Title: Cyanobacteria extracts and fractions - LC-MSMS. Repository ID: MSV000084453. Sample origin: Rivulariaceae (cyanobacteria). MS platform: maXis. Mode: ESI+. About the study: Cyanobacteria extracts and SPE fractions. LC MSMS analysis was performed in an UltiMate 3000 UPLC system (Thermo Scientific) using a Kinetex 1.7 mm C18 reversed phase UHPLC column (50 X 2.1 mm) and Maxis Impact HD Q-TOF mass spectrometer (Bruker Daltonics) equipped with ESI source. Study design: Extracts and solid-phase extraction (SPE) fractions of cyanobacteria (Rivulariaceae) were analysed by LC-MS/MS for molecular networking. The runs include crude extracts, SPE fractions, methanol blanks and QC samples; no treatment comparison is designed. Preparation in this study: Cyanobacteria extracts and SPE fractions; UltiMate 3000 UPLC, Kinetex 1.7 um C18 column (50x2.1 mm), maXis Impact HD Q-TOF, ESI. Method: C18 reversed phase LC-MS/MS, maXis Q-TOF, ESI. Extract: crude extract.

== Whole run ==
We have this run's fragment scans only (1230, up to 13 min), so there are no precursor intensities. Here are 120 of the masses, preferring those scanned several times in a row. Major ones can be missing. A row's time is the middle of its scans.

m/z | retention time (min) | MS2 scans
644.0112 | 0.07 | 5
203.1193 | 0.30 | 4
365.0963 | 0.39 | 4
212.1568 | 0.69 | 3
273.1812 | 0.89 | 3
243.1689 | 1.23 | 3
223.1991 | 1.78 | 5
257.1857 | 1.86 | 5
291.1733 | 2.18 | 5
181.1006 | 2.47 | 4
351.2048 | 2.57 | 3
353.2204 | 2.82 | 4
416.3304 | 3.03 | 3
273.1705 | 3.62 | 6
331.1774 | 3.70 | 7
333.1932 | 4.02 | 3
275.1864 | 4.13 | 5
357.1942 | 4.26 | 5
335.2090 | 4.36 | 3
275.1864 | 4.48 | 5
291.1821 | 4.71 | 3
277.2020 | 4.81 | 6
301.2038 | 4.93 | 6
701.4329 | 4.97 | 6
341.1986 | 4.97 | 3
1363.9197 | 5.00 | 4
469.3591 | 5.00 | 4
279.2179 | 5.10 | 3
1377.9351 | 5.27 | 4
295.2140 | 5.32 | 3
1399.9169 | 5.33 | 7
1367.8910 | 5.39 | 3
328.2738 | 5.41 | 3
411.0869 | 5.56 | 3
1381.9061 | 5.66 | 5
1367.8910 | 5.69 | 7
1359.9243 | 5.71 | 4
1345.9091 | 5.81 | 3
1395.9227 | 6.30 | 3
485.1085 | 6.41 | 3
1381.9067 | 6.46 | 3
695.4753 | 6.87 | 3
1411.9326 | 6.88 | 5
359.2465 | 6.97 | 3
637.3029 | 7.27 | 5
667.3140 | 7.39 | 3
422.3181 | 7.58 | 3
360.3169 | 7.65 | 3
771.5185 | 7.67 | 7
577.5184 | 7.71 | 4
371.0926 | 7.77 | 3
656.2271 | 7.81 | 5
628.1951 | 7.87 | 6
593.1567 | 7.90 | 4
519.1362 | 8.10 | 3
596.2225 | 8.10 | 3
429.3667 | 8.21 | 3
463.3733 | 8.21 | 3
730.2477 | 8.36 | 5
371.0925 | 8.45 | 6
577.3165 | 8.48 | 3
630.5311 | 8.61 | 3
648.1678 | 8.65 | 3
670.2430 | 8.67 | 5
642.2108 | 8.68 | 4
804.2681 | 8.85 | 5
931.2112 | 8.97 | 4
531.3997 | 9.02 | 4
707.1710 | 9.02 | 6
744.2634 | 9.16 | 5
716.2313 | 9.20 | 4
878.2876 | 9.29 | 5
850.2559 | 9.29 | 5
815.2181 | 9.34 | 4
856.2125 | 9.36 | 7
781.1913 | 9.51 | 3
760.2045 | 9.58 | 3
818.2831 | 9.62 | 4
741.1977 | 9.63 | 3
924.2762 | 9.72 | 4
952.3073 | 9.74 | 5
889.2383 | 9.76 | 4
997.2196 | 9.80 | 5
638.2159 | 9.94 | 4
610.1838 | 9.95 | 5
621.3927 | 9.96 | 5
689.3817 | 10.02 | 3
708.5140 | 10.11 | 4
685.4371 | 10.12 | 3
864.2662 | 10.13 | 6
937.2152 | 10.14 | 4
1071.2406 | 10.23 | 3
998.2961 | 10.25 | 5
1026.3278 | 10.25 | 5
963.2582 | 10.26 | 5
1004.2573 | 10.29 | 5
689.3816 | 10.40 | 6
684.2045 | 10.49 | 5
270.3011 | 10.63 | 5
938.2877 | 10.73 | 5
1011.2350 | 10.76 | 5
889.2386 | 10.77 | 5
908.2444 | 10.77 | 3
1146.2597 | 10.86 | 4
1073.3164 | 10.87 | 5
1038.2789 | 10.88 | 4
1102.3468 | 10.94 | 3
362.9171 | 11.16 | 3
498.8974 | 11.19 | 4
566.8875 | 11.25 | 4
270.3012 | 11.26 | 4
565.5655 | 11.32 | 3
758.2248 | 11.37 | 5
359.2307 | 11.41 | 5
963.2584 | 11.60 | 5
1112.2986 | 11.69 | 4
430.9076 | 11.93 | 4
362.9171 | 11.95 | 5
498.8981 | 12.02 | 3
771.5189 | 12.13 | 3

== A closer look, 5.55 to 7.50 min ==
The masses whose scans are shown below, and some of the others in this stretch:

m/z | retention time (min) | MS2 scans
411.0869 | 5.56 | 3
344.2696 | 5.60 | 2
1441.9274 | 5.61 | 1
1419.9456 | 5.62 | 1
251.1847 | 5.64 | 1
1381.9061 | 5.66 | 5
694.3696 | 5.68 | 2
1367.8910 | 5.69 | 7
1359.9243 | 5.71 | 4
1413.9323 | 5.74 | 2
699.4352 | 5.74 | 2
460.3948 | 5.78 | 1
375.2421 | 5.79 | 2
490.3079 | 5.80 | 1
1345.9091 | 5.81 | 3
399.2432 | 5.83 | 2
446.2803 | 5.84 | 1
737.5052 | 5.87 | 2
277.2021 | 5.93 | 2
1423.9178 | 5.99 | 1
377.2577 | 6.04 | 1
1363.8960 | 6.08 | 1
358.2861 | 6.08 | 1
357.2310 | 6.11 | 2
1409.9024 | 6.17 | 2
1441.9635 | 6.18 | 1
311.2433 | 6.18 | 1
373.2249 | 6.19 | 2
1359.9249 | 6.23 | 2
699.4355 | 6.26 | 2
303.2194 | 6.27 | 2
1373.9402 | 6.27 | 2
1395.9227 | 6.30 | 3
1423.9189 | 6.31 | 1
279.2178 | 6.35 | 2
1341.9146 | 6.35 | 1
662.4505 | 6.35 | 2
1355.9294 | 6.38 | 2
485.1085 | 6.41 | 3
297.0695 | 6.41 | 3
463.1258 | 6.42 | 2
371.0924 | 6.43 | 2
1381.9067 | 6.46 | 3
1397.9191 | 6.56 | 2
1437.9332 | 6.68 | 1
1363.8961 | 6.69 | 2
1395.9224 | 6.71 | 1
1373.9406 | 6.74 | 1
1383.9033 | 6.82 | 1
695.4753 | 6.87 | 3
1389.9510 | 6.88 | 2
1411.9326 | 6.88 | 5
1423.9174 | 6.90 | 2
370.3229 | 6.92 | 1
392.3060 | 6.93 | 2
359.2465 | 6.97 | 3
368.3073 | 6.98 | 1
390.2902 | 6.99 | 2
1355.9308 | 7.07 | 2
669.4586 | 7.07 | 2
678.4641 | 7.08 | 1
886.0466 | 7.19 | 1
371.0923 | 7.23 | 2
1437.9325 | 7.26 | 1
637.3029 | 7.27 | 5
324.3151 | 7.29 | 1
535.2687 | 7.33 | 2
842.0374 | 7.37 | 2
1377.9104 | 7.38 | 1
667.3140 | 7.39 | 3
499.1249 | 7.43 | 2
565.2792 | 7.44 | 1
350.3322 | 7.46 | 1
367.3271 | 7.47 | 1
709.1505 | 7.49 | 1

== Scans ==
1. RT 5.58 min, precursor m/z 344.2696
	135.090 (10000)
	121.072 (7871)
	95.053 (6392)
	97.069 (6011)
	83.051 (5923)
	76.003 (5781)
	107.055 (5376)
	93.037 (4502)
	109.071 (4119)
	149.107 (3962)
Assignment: No formula scored well. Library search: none.

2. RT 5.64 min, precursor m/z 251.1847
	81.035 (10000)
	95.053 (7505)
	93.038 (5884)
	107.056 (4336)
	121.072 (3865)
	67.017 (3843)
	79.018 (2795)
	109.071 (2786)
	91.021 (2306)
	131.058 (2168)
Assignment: No formula scored well. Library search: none.

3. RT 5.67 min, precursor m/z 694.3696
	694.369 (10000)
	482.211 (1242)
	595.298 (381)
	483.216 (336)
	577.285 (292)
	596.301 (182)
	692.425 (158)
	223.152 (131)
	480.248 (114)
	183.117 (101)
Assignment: [M+Na]+ of C36H53N3O9, probably palmyramide A, CCCC1OC(=O)C(C(C)C)N=C(O)C(C(C)C)N(C)C(=O)C2CCCN2C(=O)C(Cc2ccccc2)OC(=O)C(C)OC(=O)C1(C)C. (p = 0.73).
Fragment ions: m/z 183.117 C14H15+; m/z 577.285 C31H42N2NaO7+; m/z 694.369 precursor
Chance of each structure for C36H53N3O9 [M+Na]+: 0.73 palmyramide A, CCCC1OC(=O)C(C(C)C)N=C(O)C(C(C)C)N(C)C(=O)C2CCCN2C(=O)C(Cc2ccccc2)OC(=O)C(C)OC(=O)C1(C)C; 0.27 something else

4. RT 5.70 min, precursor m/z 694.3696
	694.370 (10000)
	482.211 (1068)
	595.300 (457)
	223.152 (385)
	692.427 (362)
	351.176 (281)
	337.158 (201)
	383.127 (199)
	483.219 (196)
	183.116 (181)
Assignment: [M+Na]+ of C36H53N3O9; best candidate, uncertain: palmyramide A, CCCC1OC(=O)C(C(C)C)N=C(O)C(C(C)C)N(C)C(=O)C2CCCN2C(=O)C(Cc2ccccc2)OC(=O)C(C)OC(=O)C1(C)C. A better scan would help confirm this. (p = 0.70).
Fragment ions: m/z 183.116 C14H15+; m/z 694.370 precursor
Chance of each structure for C36H53N3O9 [M+Na]+: 0.70 palmyramide A, CCCC1OC(=O)C(C(C)C)N=C(O)C(C(C)C)N(C)C(=O)C2CCCN2C(=O)C(Cc2ccccc2)OC(=O)C(C)OC(=O)C1(C)C; 0.30 something else

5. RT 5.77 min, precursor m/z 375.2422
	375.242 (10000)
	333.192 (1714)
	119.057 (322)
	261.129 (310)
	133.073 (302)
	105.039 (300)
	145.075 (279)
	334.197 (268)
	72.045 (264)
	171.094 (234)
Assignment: Mass differences fit C3H6 to 333.192. Low-mass fragments fit 72.045 C3H6NO+. No formula scored well. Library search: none.

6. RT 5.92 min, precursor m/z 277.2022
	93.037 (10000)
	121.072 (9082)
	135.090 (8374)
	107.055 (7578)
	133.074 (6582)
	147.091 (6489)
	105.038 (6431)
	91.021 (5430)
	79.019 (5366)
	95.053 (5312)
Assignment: Low-mass fragments fit 147.091 C9H11N2+. No formula scored well. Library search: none.

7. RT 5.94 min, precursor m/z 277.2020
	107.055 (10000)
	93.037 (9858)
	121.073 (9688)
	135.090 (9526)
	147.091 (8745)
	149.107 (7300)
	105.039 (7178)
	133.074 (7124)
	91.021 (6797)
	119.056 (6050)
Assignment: Low-mass fragments fit 149.107 C9H13N2+, 147.091 C9H11N2+. No formula scored well. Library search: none.

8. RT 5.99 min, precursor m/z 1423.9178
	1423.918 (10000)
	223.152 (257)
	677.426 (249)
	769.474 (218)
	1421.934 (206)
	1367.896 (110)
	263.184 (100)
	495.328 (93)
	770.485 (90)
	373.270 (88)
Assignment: Ion formula probably C75H119N14O13+.

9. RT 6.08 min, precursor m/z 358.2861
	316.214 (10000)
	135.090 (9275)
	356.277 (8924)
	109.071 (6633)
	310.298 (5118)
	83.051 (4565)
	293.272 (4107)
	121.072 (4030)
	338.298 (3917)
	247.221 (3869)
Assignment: No formula scored well. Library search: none.

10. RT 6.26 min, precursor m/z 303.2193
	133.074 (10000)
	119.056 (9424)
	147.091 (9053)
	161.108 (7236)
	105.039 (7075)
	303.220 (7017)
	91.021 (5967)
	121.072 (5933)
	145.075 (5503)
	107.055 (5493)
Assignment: No formula scored well. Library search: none.

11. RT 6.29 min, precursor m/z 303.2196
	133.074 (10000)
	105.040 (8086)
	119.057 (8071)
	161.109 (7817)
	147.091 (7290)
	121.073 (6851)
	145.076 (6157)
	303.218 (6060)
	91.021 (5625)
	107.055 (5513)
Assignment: Low-mass fragments fit 147.091 C9H11N2+. No formula scored well. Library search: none.

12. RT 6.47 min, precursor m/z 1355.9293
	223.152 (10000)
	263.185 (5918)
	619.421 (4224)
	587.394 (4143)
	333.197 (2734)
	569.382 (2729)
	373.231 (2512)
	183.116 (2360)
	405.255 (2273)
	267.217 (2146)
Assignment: [M+H-H2O]+ of C74H132O22; probably Symplocolide A, COC1CC(O)CC(=O)OC(C(C)C(O)C(C)CCC2CC(OC)CC(C)O2)C(C)C(O)CC(O)C(C)C(OC)CC2CC=CC(CC(OC)CC(O)CC(=O)OC(C(C)C(O)C(C)CCC3CC(OC)CC(C)O3)C(C)C(O)CC(O)C(C)C(OC)CC3CC=CC(C1)O3)O2 or a near isomer. Some main peaks are unassigned, so the spectrum may be mixed.

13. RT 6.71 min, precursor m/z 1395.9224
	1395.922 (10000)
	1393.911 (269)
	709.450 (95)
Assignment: Ion formula C74H132NaO22+; adduct and structure open. This ion alone may not settle the call.

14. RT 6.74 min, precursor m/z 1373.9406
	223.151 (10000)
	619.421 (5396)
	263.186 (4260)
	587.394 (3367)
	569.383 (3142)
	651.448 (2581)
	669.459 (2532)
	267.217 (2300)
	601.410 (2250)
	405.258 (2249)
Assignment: [M+H]+ of C74H132O22, probably Symplocolide A, COC1CC(O)CC(=O)OC(C(C)C(O)C(C)CCC2CC(OC)CC(C)O2)C(C)C(O)CC(O)C(C)C(OC)CC2CC=CC(CC(OC)CC(O)CC(=O)OC(C(C)C(O)C(C)CCC3CC(OC)CC(C)O3)C(C)C(O)CC(O)C(C)C(OC)CC3CC=CC(C1)O3)O2. Some main peaks are unassigned, so the spectrum may be mixed.

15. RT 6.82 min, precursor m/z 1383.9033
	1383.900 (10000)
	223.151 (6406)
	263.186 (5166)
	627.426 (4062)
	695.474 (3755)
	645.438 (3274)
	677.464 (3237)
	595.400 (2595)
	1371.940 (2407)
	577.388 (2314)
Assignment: Ion formula C76H128NaO20+; adduct and structure open. This ion alone may not settle the call. Some main peaks are unassigned, so the spectrum may be mixed.

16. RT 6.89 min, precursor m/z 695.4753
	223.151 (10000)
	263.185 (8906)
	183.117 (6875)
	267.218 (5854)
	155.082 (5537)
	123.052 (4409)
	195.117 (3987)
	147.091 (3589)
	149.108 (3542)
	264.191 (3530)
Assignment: No formula scored well. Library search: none.

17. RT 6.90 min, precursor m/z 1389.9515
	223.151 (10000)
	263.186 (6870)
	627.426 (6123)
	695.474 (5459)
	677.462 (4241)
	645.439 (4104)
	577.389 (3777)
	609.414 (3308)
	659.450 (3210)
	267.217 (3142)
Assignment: Ion formula C78H133O20+; adduct and structure open. Some main peaks are unassigned, so the spectrum may be mixed.

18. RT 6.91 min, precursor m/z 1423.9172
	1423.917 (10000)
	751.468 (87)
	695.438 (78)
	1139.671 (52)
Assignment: Ion formula probably C75H132NaO23+. This ion alone may not settle the call.

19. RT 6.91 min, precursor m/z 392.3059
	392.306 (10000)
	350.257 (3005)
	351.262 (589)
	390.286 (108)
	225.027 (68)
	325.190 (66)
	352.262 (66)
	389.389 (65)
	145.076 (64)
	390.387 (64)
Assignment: Mass differences fit C3H6 to 350.257. No formula scored well. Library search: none.

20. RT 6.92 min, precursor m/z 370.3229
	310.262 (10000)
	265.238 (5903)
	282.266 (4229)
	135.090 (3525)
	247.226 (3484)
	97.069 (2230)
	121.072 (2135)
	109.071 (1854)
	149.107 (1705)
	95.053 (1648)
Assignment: No formula scored well. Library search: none.

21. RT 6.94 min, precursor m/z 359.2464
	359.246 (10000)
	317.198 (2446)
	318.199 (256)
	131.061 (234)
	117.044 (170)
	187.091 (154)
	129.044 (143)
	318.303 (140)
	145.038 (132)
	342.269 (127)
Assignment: Mass differences fit C3H6 to 317.198. Tentative formulas, best first: C20H31N4O2+, score 0.13. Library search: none.

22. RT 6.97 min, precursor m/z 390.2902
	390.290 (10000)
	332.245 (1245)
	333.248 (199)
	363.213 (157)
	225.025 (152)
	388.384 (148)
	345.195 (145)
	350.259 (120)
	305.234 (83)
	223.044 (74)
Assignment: Tentative formulas, best first: C20H40NO6+, score 0.14. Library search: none.

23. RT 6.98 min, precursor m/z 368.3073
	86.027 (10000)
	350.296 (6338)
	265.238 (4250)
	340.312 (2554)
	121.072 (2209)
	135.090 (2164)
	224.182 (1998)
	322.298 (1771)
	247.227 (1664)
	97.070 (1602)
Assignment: Mass differences fit CH2O2 to 322.298. No formula scored well. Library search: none.

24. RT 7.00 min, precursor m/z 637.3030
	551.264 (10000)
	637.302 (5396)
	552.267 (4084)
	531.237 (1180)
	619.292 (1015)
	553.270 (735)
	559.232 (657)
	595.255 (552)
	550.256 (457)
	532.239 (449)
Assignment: No formula scored well. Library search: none.

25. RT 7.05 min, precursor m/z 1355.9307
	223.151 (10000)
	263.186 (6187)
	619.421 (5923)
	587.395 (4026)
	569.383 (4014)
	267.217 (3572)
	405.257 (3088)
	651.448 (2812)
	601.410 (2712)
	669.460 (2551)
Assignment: Ion formula C74H131O21+; adduct and structure open. Some main peaks are unassigned, so the spectrum may be mixed.

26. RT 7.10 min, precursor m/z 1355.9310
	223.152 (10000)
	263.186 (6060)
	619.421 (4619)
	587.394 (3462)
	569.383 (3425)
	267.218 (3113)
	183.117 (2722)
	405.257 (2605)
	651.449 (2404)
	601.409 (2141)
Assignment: Ion formula C74H131O21+; adduct and structure open. Some main peaks are unassigned, so the spectrum may be mixed.

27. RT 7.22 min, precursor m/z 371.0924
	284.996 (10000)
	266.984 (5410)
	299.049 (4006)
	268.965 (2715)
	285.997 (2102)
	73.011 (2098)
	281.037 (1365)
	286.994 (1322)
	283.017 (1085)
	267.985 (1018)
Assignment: Reads as iron adduct ion (FeC14H23N2O6+). A better scan would help confirm this. (p = 0.73)

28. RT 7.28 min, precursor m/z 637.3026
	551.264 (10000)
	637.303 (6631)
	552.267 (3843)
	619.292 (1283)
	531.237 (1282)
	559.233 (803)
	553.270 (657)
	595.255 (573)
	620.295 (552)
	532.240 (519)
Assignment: No formula scored well. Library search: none.

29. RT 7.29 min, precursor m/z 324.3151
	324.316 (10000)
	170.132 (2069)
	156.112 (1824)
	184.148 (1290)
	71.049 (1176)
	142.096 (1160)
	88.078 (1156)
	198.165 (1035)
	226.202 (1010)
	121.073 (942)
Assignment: No formula scored well. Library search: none.

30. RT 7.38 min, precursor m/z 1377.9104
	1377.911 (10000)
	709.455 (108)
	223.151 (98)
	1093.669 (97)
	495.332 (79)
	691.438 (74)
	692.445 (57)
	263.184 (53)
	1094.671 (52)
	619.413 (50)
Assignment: Ion formula probably C74H130NaO21+. This ion alone may not settle the call.

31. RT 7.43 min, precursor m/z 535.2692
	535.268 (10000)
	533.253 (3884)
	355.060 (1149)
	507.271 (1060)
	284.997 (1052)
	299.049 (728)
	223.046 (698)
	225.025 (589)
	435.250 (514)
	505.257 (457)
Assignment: Mass differences fit CO to 507.271, CH2O to 505.257. No formula scored well. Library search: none.

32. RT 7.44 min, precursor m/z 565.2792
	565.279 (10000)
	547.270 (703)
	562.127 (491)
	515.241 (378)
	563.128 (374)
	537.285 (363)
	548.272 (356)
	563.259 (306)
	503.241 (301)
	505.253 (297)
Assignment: Mass differences fit C2H4O2 to 505.253. No formula scored well. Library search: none.

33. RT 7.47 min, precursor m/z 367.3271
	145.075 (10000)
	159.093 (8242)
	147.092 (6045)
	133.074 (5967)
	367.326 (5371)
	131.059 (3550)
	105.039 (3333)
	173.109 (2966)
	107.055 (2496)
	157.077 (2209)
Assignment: No formula scored well. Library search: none.

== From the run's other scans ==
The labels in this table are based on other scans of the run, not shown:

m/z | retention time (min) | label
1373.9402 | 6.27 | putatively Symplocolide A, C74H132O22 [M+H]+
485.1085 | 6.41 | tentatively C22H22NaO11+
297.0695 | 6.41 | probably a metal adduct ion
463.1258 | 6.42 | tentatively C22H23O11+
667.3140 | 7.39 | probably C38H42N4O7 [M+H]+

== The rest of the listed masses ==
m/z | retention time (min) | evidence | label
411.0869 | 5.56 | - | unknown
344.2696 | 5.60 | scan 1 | unknown
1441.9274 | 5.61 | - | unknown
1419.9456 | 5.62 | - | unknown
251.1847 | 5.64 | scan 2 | unknown
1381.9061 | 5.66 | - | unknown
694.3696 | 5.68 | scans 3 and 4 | likely palmyramide A, C36H53N3O9 [M+Na]+
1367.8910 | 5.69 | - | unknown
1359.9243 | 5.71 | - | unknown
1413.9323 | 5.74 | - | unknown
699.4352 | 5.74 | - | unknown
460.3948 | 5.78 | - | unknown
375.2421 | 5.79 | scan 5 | unknown
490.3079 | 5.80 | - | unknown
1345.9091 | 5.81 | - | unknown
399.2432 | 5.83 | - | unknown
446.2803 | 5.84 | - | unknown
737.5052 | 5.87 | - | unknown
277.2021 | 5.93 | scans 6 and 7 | unknown
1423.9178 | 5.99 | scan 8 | tentatively C75H119N14O13+
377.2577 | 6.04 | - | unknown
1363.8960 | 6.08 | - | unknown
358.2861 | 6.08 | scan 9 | unknown
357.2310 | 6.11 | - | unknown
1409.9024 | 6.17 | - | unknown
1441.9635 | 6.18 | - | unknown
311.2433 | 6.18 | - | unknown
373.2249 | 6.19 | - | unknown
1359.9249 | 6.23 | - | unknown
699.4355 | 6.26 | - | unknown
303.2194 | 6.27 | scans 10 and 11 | unknown
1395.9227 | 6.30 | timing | probably [M+Na]+ of the molecule that gives 1373.9402 (putatively Symplocolide A)
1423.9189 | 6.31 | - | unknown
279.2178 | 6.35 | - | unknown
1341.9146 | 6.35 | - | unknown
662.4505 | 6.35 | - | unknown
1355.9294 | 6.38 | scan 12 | likely Symplocolide A or an isomer, C74H132O22 [M+H-H2O]+ (the spectrum may be mixed)
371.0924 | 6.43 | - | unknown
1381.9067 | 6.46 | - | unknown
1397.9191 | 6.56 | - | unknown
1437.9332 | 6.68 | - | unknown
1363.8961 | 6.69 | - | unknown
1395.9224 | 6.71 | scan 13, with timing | probably [M+Na]+ of the molecule that gives 1373.9406 (likely Symplocolide A)
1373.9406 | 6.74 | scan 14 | likely Symplocolide A, C74H132O22 [M+H]+ (the spectrum may be mixed)
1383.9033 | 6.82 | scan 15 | probably C76H128NaO20+ (the spectrum may be mixed)
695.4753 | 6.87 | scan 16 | unknown
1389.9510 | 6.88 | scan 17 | probably C78H133O20+ (the spectrum may be mixed)
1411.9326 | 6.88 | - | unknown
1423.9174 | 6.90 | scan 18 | tentatively C75H132NaO23+
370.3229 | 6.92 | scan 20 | unknown
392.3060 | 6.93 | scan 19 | unknown
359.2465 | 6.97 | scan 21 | unknown
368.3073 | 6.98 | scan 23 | unknown
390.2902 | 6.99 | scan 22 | unknown
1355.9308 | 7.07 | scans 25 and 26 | probably C74H131O21+ (the spectrum may be mixed)
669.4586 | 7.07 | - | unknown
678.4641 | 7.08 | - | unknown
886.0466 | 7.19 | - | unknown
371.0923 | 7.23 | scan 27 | probably an iron adduct ion
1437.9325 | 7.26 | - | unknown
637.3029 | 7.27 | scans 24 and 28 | unknown
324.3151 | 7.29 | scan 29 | unknown
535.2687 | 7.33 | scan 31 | unknown
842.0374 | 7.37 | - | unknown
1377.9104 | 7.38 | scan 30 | tentatively C74H130NaO21+
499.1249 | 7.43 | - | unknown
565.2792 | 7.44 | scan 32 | unknown
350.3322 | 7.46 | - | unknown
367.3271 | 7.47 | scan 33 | unknown
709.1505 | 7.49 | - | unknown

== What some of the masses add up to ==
- At 6.27 min, 2 masses probably come from one molecule, putatively Symplocolide A (C74H132O22): 1373.9402 [M+H]+ and 1395.9227 [M+Na]+.
- At 6.74 min, 2 masses probably come from one molecule, likely Symplocolide A (C74H132O22): 1373.9406 [M+H]+ and 1395.9224 [M+Na]+.